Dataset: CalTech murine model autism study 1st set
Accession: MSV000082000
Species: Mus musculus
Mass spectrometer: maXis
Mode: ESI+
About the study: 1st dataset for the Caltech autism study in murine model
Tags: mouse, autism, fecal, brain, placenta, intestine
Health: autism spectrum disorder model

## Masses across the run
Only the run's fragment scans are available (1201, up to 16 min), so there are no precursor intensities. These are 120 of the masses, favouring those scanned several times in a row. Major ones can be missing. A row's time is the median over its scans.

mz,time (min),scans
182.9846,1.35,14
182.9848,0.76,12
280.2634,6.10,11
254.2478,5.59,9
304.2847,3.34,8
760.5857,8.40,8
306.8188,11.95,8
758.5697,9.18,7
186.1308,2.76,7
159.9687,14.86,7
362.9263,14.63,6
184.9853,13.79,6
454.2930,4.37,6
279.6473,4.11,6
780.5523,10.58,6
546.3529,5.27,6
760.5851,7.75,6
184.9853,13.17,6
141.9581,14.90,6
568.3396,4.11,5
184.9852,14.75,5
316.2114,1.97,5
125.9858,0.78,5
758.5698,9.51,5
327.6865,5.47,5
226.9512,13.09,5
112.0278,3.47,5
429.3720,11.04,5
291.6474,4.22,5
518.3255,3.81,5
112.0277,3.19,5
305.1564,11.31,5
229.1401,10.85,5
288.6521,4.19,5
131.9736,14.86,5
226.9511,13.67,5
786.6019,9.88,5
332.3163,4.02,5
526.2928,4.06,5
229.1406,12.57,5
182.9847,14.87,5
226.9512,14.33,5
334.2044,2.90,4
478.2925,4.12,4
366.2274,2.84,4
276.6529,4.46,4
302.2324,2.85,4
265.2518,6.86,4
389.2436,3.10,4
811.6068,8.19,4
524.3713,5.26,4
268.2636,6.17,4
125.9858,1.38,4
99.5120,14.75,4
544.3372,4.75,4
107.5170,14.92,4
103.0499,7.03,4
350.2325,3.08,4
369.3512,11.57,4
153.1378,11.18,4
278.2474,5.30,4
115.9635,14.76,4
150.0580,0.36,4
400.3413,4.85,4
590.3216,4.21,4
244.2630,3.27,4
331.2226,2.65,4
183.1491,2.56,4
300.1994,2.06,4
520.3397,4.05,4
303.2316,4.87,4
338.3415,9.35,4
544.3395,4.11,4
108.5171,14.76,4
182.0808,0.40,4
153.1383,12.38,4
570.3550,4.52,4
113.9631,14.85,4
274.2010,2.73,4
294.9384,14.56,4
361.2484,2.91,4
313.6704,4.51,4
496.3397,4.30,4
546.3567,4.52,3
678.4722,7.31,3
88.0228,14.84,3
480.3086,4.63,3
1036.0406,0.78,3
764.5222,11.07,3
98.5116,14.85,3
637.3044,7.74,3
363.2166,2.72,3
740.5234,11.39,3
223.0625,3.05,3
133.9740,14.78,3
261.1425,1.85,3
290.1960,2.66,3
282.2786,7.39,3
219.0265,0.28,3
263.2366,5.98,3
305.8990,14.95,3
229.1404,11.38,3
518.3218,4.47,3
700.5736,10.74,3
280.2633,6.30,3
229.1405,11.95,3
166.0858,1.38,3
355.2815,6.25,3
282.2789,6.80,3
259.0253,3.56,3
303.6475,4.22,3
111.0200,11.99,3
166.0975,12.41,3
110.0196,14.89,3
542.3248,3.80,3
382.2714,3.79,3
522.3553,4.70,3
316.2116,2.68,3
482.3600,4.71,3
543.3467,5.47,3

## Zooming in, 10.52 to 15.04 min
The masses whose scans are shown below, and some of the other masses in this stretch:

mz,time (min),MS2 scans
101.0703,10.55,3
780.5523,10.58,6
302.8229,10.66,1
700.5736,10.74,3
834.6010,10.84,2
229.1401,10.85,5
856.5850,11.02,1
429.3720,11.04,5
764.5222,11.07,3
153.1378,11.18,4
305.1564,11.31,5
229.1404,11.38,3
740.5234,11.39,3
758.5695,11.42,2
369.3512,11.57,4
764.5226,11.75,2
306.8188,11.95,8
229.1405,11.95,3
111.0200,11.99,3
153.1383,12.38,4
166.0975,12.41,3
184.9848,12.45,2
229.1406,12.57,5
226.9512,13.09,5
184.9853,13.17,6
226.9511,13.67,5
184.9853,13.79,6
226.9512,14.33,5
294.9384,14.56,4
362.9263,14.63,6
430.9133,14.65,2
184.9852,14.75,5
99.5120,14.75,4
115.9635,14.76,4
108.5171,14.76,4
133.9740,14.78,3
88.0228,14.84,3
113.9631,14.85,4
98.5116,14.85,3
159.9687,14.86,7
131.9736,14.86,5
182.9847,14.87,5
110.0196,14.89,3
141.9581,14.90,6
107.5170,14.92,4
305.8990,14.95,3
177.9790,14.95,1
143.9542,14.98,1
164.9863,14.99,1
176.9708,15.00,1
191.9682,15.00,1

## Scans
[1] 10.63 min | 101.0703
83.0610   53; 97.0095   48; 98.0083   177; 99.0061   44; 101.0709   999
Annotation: Best ion formula, uncertain: C4H9N2O+.

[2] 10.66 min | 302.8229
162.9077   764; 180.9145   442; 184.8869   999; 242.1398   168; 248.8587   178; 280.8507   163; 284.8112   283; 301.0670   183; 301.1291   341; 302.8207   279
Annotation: Reads as inorganic or metal-containing ion. (p = 0.65)

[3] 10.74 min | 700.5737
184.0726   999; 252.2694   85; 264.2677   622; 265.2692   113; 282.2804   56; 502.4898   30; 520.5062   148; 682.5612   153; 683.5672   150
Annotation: Level 3: HexCer 18:1;O2/16:0 | C40H77NO8 | [M+H]+. Double-bond positions are not determined.
Peak formulas, by exact mass:
264.2677 = C18H34N+
520.5062 = C34H66NO2+
682.5612 = C40H76NO7+ (loss of H2O)

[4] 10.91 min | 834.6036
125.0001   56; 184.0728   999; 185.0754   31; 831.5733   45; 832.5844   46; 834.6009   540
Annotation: Lipid PC 40:6 (C48H84NO8P, [M+H]+); chains and positions are not fixed. (p = 0.97).
Peak formulas, by exact mass:
125.0001 = C2H6O4P+
184.0728 = C5H15NO4P+
834.6009 = C48H85NO8P+ precursor

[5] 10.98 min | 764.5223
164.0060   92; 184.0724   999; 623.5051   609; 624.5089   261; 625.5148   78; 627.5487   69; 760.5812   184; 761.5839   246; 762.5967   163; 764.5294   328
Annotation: Ion formula C43H75NO8P+; adduct and structure open. (p = 0.99). Likely class: Glycerophospholipids.
Peak formulas, by exact mass:
184.0724 = C5H15NO4P+
764.5294 = C43H75NO8P+ precursor

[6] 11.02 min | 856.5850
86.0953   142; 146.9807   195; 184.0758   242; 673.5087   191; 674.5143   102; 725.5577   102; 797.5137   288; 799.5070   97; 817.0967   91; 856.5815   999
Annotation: Best ion formula, uncertain: C50H83NO8P+.

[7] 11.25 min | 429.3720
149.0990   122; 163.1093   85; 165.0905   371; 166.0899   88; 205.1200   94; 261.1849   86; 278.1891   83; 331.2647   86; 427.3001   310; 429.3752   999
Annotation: Small ions: 165.0905 C10H13O2+. Formula: undetermined. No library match.

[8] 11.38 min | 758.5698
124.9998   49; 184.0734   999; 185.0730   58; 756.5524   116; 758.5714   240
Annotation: [M+H]+ of PC 34:2, C42H80NO8P (rule-based lipid annotation).
Peak formulas, by exact mass:
124.9998 = C2H6O4P+
184.0734 = C5H15NO4P+
758.5714 = C42H81NO8P+ precursor

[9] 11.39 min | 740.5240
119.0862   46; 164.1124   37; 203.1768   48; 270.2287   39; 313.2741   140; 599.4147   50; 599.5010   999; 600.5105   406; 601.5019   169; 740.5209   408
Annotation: Fragments are those of a phosphatidylethanolamine. Mass fits PE 36:4, C41H74NO8P, as [M+H]+. Sum composition; the individual chains are not resolved.
Peak formulas, by exact mass:
119.0862 = C9H11+
599.5010 = C39H67O4+
600.5105 = C35H71NO4P+
740.5209 = C41H75NO8P+ precursor

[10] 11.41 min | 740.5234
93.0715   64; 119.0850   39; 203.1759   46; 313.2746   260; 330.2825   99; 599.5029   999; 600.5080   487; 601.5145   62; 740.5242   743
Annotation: phosphatidylethanolamine; PE 36:4; C41H74NO8P; [M+H]+.
Peak formulas, by exact mass:
313.2746 = C22H35N+•
599.5029 = C39H67O4+
740.5242 = C41H75NO8P+ precursor

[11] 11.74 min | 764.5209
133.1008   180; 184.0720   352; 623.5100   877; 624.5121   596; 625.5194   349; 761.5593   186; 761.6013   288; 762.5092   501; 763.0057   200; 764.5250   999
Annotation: Best ion formula, uncertain: C43H75NO8P+.

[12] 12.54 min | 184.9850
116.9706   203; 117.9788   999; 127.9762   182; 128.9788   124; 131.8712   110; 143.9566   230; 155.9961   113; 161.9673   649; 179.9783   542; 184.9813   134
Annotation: Reads as inorganic or metal-containing ion. (p = 0.80)

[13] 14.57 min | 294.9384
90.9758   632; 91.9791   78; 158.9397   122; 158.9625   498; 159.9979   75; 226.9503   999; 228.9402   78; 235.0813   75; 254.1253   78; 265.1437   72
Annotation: Reads as salt cluster ion. (p = 0.97)

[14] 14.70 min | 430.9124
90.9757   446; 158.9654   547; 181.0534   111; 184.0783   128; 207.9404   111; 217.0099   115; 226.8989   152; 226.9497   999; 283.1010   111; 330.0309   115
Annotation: Reads as salt cluster ion. A better scan would help confirm this. (p = 0.78)

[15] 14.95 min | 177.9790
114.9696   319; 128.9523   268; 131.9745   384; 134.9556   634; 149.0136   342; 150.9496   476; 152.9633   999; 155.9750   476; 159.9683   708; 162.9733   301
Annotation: Reads as inorganic or metal-containing ion. (p = 0.65)

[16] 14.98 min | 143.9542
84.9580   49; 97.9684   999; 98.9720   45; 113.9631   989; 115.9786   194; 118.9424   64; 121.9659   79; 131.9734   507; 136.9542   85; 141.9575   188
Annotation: Reads as inorganic or metal-containing ion. (p = 0.80)

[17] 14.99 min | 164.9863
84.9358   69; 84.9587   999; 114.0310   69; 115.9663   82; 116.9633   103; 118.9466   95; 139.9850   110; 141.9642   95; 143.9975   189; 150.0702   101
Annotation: Reads as inorganic or metal-containing ion. (p = 0.65)

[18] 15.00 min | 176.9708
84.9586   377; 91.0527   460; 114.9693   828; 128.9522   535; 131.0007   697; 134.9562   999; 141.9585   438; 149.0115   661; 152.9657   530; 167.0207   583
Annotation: Reads as inorganic or metal-containing ion. (p = 0.65)

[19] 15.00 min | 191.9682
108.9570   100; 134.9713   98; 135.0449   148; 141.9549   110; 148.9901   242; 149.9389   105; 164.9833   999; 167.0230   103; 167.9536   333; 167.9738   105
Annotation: Reads as inorganic or metal-containing ion. (p = 0.65)

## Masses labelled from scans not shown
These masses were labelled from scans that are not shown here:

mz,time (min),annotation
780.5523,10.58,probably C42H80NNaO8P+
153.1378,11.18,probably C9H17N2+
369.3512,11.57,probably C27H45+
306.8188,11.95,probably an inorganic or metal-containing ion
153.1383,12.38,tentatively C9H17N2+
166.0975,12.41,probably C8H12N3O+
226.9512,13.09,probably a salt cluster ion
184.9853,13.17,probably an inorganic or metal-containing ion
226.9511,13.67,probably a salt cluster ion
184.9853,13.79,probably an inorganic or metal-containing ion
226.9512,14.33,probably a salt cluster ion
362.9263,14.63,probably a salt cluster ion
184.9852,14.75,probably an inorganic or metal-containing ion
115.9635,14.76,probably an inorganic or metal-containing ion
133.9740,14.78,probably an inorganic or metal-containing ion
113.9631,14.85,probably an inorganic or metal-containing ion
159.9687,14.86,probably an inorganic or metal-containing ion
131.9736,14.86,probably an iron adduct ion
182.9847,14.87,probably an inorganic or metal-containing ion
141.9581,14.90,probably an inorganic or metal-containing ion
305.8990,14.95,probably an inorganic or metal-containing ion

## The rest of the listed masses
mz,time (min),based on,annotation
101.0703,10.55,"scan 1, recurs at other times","tentatively C4H9N2O+ (perhaps background, or a peak's tail)"
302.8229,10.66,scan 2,probably an inorganic or metal-containing ion
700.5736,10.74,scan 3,"HexCer 18:1;O2/16:0, C40H77NO8 [M+H]+"
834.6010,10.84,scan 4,"PC 40:6, C48H84NO8P [M+H]+"
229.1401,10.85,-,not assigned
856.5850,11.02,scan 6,tentatively C50H83NO8P+
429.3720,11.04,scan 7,not assigned
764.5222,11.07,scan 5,C43H75NO8P+
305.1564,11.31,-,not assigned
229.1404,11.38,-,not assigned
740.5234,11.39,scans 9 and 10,"PE 36:4, C41H74NO8P [M+H]+"
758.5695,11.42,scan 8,"PC 34:2, C42H80NO8P [M+H]+"
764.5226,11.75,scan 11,tentatively C43H75NO8P+
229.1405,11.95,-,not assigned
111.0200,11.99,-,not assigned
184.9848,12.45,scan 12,probably an inorganic or metal-containing ion
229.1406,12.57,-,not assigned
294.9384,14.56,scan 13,probably a salt cluster ion
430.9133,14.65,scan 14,probably a salt cluster ion
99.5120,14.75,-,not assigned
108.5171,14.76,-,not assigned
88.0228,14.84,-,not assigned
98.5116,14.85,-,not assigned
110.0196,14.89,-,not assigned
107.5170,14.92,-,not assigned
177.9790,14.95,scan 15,probably an inorganic or metal-containing ion
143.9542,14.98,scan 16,probably an inorganic or metal-containing ion
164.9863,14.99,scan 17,probably an inorganic or metal-containing ion
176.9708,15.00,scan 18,probably an inorganic or metal-containing ion
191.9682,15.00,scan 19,probably an inorganic or metal-containing ion